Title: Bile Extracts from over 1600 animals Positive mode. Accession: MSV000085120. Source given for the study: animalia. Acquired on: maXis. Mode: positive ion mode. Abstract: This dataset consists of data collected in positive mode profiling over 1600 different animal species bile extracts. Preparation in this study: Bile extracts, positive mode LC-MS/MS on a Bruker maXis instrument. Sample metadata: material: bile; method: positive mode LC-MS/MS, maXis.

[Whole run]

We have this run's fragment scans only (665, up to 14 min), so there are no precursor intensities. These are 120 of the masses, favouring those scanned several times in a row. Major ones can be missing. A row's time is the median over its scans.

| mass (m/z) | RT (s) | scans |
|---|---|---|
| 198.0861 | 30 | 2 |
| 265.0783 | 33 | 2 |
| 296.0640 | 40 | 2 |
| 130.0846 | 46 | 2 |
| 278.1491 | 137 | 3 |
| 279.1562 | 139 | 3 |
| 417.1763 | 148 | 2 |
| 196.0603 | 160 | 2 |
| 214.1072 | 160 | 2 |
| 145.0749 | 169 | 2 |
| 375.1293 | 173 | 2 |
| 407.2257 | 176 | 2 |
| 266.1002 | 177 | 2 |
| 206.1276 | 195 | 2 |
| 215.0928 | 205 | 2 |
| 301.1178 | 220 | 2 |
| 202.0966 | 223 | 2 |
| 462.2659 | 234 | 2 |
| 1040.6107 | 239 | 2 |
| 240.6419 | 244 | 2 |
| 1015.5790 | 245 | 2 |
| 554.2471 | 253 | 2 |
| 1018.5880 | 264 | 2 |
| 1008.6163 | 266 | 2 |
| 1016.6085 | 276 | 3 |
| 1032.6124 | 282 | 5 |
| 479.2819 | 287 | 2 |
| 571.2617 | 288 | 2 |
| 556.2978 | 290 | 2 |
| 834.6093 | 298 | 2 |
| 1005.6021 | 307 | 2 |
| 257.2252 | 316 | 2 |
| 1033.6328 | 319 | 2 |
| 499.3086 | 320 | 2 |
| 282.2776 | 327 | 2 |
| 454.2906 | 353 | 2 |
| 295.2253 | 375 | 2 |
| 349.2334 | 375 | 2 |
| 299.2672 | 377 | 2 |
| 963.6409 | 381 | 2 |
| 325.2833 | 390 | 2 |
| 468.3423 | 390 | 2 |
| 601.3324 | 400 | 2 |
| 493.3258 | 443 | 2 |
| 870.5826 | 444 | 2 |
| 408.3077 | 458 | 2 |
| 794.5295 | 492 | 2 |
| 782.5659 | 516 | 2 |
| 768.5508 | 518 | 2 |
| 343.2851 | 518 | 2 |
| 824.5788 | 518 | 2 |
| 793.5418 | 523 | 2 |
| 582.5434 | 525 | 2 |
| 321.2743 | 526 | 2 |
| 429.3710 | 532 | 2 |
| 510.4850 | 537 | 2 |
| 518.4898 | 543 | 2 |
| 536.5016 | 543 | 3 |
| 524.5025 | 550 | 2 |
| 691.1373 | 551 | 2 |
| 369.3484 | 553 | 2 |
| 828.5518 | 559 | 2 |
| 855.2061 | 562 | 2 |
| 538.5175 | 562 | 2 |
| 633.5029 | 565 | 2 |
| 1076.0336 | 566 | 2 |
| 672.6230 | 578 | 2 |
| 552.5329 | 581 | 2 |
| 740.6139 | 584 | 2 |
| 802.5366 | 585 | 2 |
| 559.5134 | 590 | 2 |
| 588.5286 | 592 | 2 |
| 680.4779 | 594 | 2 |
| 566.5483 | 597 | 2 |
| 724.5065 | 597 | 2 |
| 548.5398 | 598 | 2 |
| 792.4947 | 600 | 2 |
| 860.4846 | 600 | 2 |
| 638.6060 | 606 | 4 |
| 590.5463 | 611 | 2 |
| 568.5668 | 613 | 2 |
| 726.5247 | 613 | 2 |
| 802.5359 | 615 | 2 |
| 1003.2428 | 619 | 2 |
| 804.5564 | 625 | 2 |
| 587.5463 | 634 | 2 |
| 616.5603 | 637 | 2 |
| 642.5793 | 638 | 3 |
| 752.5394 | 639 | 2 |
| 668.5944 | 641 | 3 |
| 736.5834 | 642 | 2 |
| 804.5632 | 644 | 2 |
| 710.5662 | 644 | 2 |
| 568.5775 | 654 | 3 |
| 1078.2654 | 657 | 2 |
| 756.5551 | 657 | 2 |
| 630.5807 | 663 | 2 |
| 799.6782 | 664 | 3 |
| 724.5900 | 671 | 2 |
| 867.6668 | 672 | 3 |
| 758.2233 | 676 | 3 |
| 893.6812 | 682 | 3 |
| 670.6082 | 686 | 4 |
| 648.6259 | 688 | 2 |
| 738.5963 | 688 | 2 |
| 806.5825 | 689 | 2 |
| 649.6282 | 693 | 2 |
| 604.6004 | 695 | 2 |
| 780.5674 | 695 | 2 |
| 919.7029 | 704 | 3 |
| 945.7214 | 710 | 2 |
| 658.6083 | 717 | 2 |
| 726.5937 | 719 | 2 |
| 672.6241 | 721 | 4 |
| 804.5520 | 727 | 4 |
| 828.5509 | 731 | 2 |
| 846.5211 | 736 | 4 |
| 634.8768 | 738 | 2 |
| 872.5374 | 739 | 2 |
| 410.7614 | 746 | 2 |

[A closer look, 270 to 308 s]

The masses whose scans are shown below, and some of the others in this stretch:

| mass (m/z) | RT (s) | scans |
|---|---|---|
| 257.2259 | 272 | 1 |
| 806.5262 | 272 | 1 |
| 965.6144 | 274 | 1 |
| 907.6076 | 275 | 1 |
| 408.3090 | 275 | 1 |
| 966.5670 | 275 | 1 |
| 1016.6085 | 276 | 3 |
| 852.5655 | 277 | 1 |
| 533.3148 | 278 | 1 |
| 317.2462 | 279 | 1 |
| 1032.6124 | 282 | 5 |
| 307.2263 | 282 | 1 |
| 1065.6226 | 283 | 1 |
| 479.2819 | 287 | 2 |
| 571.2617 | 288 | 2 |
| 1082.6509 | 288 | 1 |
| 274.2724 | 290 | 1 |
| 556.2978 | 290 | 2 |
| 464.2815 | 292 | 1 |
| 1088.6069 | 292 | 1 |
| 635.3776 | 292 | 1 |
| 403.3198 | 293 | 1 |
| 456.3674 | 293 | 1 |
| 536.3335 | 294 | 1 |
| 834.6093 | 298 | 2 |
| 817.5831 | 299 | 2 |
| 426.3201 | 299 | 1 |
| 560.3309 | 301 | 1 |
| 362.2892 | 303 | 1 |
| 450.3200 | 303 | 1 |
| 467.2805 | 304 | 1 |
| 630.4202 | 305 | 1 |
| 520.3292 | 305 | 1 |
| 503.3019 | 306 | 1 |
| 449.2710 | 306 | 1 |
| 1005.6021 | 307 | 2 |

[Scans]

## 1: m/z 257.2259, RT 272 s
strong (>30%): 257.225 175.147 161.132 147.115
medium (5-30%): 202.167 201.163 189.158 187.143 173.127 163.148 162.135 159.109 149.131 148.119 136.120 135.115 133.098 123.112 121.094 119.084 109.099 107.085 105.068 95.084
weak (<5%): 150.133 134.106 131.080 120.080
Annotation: Best ion formula, uncertain: C19H29+. Possibly formed in the source.
Peaks: m/z 95.084 C7H11+ | m/z 105.068 C8H9+ | m/z 107.085 C8H11+ | m/z 109.099 C8H13+ | m/z 119.084 C9H11+ | m/z 135.115 C10H15+ | m/z 147.115 C11H15+ | m/z 149.131 C11H17+ | m/z 161.132 C12H17+ (loss of C7H12) | m/z 163.148 C12H19+ (loss of C7H10) | m/z 175.147 C13H19+ (loss of C6H10) | m/z 201.163 C15H21+ (loss of C4H8) | m/z 257.225 precursor

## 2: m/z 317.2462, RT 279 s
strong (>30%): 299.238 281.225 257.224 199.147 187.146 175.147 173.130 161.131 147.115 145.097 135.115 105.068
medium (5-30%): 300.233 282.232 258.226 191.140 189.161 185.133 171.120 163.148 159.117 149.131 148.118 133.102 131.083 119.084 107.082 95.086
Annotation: Composition C21H33O2+; not identified further. Likely class: Steroids and steroid derivatives.
Ranked candidates: CC(=O)C1(O)CCC2C3CCC4CC(O)CCC4(C)C3CCC21C as [M+H-H2O]+, p=41% | 5beta-pregnan-3,20-dione, CC(=O)C1CCC2C3CCC4CC(=O)CCC4(C)C3CCC12C as [M+H]+, p=12% | 3alpha,12alpha-Dihydroxy-5beta-pregnan-20-one, CC(=O)C1CCC2C3CCC4CC(O)CCC4(C)C3CC(O)C12C as [M+H-H2O]+, p=5% | CC(=O)C1(O)CC(O)C2C3CCC4CCCCC4(C)C3CCC21C as [M+H-H2O]+, p=4% | Lycopersiconol, CC(=O)C1C(O)CC2C3CCC4CC(O)CCC4(C)C3CCC21C as [M+H-H2O]+, p=4% | other, p=34%
Peaks: m/z 95.086 C7H11+ | m/z 105.068 C8H9+ | m/z 119.084 C9H11+ | m/z 131.083 C10H11+ | m/z 133.102 C10H13+ | m/z 135.115 C10H15+ | m/z 147.115 C11H15+ | m/z 149.131 C11H17+ | m/z 159.117 C12H15+ | m/z 161.131 C12H17+ | m/z 163.148 C12H19+ | m/z 175.147 C13H19+ | m/z 185.133 C14H17+ | m/z 187.146 C14H19+ | m/z 199.147 C15H19+ | m/z 257.224 C19H29+ (loss of C2H4O2) | m/z 281.225 C21H29+ (loss of 2 H2O)

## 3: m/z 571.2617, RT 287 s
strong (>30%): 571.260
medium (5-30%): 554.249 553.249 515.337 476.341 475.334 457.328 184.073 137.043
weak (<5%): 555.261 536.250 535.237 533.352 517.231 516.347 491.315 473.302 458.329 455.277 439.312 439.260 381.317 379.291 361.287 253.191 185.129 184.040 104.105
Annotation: Precursor loses H2O to 553.249, 2 H2O to 535.237.

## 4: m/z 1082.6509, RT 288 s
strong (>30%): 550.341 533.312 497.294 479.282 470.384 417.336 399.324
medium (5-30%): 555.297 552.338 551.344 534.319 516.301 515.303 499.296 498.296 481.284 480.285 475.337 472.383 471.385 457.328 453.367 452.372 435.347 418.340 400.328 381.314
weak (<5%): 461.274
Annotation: Composition C54H100NO16S2+; not identified further. This ion alone may not settle the call.
Peaks: m/z 452.372 C27H50NO4+ | m/z 453.367 C31H49O2+ | m/z 472.383 C27H54NO3S+

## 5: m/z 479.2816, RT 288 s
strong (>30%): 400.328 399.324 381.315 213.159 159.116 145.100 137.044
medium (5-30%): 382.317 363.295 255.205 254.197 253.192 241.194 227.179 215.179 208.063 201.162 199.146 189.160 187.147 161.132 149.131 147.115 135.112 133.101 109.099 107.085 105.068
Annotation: Composition C27H43O5S+; not identified further. Likely class: Steroids and steroid derivatives.
Peaks: m/z 105.068 C8H9+ | m/z 107.085 C8H11+ | m/z 133.101 C10H13+ | m/z 137.044 C4H9O5+ | m/z 145.100 C11H13+ | m/z 147.115 C11H15+ | m/z 149.131 C11H17+ | m/z 159.116 C12H15+ | m/z 161.132 C12H17+ | m/z 187.147 C14H19+ | m/z 199.146 C15H19+ | m/z 201.162 C15H21+ | m/z 215.179 C16H23+ | m/z 241.194 C18H25+ | m/z 253.192 C19H25+ | m/z 381.315 C27H41O+ (loss of H2O4S) | m/z 399.324 C27H43O2+ (loss of SO3)

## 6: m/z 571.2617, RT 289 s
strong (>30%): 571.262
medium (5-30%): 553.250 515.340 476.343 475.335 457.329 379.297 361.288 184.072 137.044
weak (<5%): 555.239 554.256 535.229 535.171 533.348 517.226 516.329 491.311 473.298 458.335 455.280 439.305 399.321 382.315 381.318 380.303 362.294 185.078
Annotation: Precursor loses H2O to 553.250.

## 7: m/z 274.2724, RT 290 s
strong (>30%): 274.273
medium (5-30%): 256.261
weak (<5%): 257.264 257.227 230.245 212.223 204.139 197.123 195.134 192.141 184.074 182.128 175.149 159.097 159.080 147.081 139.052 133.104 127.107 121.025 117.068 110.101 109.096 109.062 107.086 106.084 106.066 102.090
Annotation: Best ion formula, uncertain: C16H36NO2+.

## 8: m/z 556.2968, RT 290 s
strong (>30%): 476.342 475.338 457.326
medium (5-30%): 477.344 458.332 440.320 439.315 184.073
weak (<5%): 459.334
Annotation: Tentatively CC(CCCC(C)(O)COS(=O)(=O)O)C1CCC2C3C(O)CC4CC(O)CCC4(C)C3CC(O)C12C or a related isomer (C27H48O8S, [M+Na]+). Likely class: Steroids and steroid derivatives. What was isolated is the M+1 isotope of that ion.

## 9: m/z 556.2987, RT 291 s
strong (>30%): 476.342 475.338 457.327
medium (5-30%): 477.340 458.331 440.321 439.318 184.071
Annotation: Tentatively CC(CCCC(C)(O)COS(=O)(=O)O)C1CCC2C3C(O)CC4CC(O)CCC4(C)C3CC(O)C12C or a related isomer (C27H48O8S, [M+Na]+). Likely class: Steroids and steroid derivatives. What was isolated is the M+1 isotope of that ion.

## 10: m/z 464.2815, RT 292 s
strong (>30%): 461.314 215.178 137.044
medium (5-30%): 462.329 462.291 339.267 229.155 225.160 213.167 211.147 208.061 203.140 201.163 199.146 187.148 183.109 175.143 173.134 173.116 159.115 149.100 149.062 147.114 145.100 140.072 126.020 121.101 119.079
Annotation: Best ion formula, uncertain: C26H42NO4S+.
Peaks: m/z 121.101 C9H13+ | m/z 126.020 C2H8NO3S+ | m/z 145.100 C11H13+ | m/z 149.062 C6H13O2S+ | m/z 159.115 C12H15+ | m/z 173.116 C9H17O3+ | m/z 173.134 C10H21S+ | m/z 187.148 C14H19+ | m/z 199.146 C15H19+ | m/z 201.163 C15H21+ | m/z 203.140 C14H19O+ | m/z 211.147 C16H19+ | m/z 213.167 C13H25S+ | m/z 215.178 C16H23+ | m/z 229.155 C16H21O+

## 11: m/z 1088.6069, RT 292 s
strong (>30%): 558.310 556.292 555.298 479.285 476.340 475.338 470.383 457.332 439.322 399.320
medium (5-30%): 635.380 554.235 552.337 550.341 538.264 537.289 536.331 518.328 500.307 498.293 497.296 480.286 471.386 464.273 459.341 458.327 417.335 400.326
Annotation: Composition C54H96NaO16S2+; not identified further. What was isolated is the M+1 isotope of that ion.

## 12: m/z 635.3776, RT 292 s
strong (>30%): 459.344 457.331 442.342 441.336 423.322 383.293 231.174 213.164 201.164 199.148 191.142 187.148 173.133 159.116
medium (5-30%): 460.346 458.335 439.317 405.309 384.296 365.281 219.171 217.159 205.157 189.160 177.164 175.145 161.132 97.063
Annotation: Composition C35H55O10+; not identified further.
Peaks: m/z 159.116 C12H15+ | m/z 161.132 C12H17+ | m/z 173.133 C13H17+ | m/z 177.164 C13H21+ | m/z 187.148 C14H19+ | m/z 191.142 C13H19O+ | m/z 199.148 C15H19+ | m/z 201.164 C15H21+ | m/z 205.157 C14H21O+ | m/z 213.164 C16H21+ | m/z 217.159 C15H21O+ | m/z 219.171 C15H23O+ | m/z 231.174 C16H23O+ | m/z 365.281 C26H37O+ | m/z 383.293 C26H39O2+ | m/z 405.309 C29H41O+ | m/z 423.322 C29H43O2+ | m/z 439.317 C29H43O3+ | m/z 441.336 C29H45O3+ | m/z 457.331 C29H45O4+ | m/z 459.344 C29H47O4+

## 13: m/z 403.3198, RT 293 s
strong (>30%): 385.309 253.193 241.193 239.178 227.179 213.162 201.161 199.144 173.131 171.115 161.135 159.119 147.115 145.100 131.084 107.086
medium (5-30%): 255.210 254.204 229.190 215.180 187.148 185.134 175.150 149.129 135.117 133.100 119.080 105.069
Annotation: Composition C26H43O3+; not identified further. Likely class: Steroids and steroid derivatives.
Peaks: m/z 105.069 C8H9+ | m/z 107.086 C8H11+ | m/z 131.084 C10H11+ | m/z 133.100 C10H13+ | m/z 135.117 C10H15+ | m/z 145.100 C11H13+ | m/z 147.115 C11H15+ | m/z 171.115 C13H15+ | m/z 173.131 C13H17+ | m/z 187.148 C14H19+ | m/z 201.161 C15H21+ | m/z 213.162 C16H21+ | m/z 227.179 C17H23+ | m/z 241.193 C18H25+ | m/z 255.210 C19H27+ | m/z 385.309 C26H41O2+ (loss of H2O)

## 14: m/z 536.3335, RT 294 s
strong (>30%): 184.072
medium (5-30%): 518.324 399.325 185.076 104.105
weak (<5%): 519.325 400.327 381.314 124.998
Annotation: Tentatively the lipid LPC 18:2;O (C26H50NO8P, [M+H]+).
Peaks: m/z 104.105 C5H14NO+ | m/z 124.998 C2H6O4P+ | m/z 184.072 C5H15NO4P+ | m/z 518.324 C26H49NO7P+ (loss of H2O)

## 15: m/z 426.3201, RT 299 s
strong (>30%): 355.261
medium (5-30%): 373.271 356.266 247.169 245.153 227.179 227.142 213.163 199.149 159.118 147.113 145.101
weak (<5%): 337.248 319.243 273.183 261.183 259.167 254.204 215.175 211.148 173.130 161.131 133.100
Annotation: Level 3: C24H40O5 | [M+NH4]+ | cholic acid or isomer | CC(CCC(=O)O)C1CCC2C3C(O)CC4CC(O)CCC4(C)C3CC(O)C12C. (Lipids and lipid-like molecules > Steroids and steroid derivatives).
Peaks: m/z 133.100 C10H13+ | m/z 145.101 C11H13+ | m/z 161.131 C12H17+ | m/z 199.149 C15H19+ | m/z 211.148 C16H19+ | m/z 213.163 C16H21+ | m/z 227.142 C16H19O+ | m/z 227.179 C17H23+ | m/z 337.248 C24H33O+ | m/z 355.261 C24H35O2+

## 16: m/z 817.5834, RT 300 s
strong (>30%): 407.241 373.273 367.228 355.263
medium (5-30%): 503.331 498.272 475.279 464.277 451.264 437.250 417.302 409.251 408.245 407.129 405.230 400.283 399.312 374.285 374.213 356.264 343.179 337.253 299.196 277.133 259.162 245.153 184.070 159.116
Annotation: Appears at about the same time as scan 15, and together they fit one molecule, C24H40O5, as [M+NH4]+ there and [2M+H]+ here. The ion is then C48H81O10+.
Peaks: m/z 159.116 C12H15+ | m/z 245.153 C16H21O2+ | m/z 337.253 C24H33O+ | m/z 355.263 C24H35O2+ | m/z 373.273 C24H37O3+ | m/z 407.241 C23H35O6+ | m/z 409.251 C30H33O+ | m/z 437.250 C24H37O7+ | m/z 451.264 C25H39O7+ | m/z 503.331 C30H47O6+

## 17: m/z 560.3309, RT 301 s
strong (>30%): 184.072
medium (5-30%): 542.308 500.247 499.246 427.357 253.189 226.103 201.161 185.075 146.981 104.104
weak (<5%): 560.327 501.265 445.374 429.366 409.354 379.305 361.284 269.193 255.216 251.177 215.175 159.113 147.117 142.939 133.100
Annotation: C28H51NO8P+; most likely C28H50NO8P as [M+H]+. No structure assigned. Likely class: Glycerophospholipids. This scan alone may not settle the call.
Peaks: m/z 133.100 C10H13+ | m/z 184.072 C5H15NO4P+ | m/z 201.161 C15H21+ | m/z 253.189 C12H30O3P+ | m/z 560.327 precursor

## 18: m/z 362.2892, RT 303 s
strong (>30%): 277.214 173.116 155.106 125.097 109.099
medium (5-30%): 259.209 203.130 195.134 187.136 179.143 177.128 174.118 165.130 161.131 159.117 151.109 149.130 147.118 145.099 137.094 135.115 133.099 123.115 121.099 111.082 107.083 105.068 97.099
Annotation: Likely the lipid FA 19:1;O3 (C19H36O5, [M+NH4]+).
Peaks: m/z 97.099 C7H13+ | m/z 105.068 C8H9+ | m/z 109.099 C8H13+ | m/z 123.115 C9H15+ | m/z 125.097 C8H13O+ | m/z 133.099 C10H13+ | m/z 135.115 C10H15+ | m/z 137.094 C9H13O+ | m/z 145.099 C11H13+ | m/z 155.106 C9H15O2+ | m/z 159.117 C12H15+ | m/z 161.131 C12H17+ | m/z 173.116 C9H17O3+ | m/z 179.143 C12H19O+ | m/z 277.214 C18H29O2+

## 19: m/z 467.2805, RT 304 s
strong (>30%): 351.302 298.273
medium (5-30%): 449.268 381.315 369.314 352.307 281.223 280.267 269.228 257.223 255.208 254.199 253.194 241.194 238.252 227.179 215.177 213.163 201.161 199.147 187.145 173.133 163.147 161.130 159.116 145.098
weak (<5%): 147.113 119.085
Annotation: C26H43O5S+; most likely C26H46O7S as [M+H-2H2O]+. No structure assigned. Much of the strong signal is not assigned to this ion.

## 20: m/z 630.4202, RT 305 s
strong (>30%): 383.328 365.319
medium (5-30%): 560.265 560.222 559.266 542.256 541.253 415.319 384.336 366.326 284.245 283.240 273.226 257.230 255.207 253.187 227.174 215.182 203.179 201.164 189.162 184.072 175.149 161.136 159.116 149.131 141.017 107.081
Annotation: Composition C33H60NO10+; not identified further. This ion alone may not settle the call.

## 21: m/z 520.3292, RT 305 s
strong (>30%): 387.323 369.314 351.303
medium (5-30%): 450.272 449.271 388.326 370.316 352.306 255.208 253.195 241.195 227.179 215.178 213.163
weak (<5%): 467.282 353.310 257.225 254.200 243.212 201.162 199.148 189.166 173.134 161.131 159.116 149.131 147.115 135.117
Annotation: Appears at about the same time as scan 19, and together they fit one molecule, C26H46O7S, as [M+H-2H2O]+ there and [M+NH4]+ here. That would make the ion C26H50NO7S+.
Peaks: m/z 147.115 C11H15+ | m/z 201.162 C15H21+ | m/z 213.163 C16H21+ | m/z 215.178 C16H23+ | m/z 227.179 C17H23+ | m/z 241.195 C18H25+ | m/z 255.208 C19H27+ | m/z 351.303 C23H43S+ | m/z 369.314 C23H45OS+ | m/z 387.323 C23H47O2S+ | m/z 449.271 C26H41O4S+ | m/z 467.282 C26H43O5S+ (loss of 2 H2O + NH3)

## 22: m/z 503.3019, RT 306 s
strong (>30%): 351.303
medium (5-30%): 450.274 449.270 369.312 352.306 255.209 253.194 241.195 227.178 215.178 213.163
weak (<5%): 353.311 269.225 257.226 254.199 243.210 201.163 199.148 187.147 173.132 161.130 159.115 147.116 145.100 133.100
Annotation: Appears at about the same time as scan 19, and together they fit one molecule, C26H46O7S, as [M+H-2H2O]+ there and [M+H]+ here. The ion is then C26H47O7S+.
Ranked candidates for C26H46O7S [M+H]+: CCC1C(O)C2C3CCC(C(C)CCCOS(=O)(=O)O)C3(C)CC(O)C2C2(C)CCC(O)CC12, p=10% | CCC(CCC(C)C1CCC2C3C(O)CC4CC(O)CCC4(C)C3CC(O)C12C)OS(=O)(=O)O (in silico), p=7% | CC(CCCCCOS(=O)(=O)O)C1CCC2C3C(O)CC4CC(O)CCC4(C)C3CC(O)C12C (in silico), p=3% | other, p=80%
Peaks: m/z 145.100 C11H13+ | m/z 147.116 C11H15+ | m/z 159.115 C12H15+ | m/z 213.163 C16H21+ | m/z 215.178 C16H23+ | m/z 227.178 C17H23+ | m/z 253.194 C19H25+ | m/z 255.209 C19H27+ | m/z 269.225 C20H29+ | m/z 351.303 C23H43S+ | m/z 449.270 C26H41O4S+ (loss of 3 H2O)

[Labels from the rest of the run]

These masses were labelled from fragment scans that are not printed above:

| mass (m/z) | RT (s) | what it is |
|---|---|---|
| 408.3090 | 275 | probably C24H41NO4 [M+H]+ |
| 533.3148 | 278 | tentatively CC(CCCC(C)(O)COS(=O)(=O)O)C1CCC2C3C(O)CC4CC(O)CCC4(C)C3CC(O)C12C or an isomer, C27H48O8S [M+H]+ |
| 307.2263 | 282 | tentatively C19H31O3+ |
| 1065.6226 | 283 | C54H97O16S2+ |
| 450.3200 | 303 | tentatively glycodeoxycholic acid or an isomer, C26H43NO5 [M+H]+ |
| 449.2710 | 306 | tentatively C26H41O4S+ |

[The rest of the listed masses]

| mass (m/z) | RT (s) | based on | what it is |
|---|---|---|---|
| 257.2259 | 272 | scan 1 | tentatively C19H29+ |
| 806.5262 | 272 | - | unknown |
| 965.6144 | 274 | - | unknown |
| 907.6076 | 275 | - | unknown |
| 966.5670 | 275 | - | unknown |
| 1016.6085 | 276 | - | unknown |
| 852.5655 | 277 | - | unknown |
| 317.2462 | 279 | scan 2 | C21H33O2+ |
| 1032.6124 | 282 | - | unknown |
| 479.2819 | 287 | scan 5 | C27H43O5S+ |
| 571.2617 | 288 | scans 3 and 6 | unknown |
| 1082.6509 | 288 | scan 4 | probably C54H100NO16S2+ |
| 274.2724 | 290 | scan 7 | tentatively C16H36NO2+ |
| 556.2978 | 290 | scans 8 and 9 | perhaps an isotope peak of C27H48NaO8S+ |
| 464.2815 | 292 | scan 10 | tentatively C26H42NO4S+ |
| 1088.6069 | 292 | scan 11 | perhaps an isotope peak of C54H96NaO16S2+ |
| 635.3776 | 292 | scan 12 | C35H55O10+ |
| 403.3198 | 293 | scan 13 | C26H43O3+ |
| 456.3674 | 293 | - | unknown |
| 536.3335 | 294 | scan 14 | tentatively LPC 18:2;O, C26H50NO8P [M+H]+ |
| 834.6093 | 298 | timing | probably [2M+NH4]+ of the molecule that gives 426.3201 (tentatively cholic acid or an isomer) |
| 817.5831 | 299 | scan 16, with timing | probably [2M+H]+ of the molecule that gives 426.3201 (tentatively cholic acid or an isomer) |
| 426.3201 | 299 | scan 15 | tentatively cholic acid or an isomer, C24H40O5 [M+NH4]+ |
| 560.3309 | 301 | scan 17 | probably C28H50NO8P [M+H]+ |
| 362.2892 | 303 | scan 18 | likely FA 19:1;O3, C19H36O5 [M+NH4]+ |
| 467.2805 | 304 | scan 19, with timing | probably [M+H-2H2O]+ of the molecule that gives 503.3019 (C26H46O7S) |
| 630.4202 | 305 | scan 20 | probably C33H60NO10+ |
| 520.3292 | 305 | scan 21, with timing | probably [M+NH4]+ of the molecule that gives 503.3019 (C26H46O7S) |
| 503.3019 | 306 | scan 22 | probably C26H46O7S [M+H]+ |
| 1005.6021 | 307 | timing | probably [2M+H]+ of the molecule that gives 503.3019 (C26H46O7S) |

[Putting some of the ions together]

- At 299 s, 3 masses probably come from one molecule, tentatively cholic acid or an isomer (C24H40O5): 426.3201 [M+NH4]+, 817.5831 [2M+H]+ and 834.6093 [2M+NH4]+.
- At 306 s, 4 masses probably come from one molecule, C26H46O7S: 503.3019 [M+H]+, 520.3292 [M+NH4]+, 467.2805 [M+H-2H2O]+ and 1005.6021 [2M+H]+.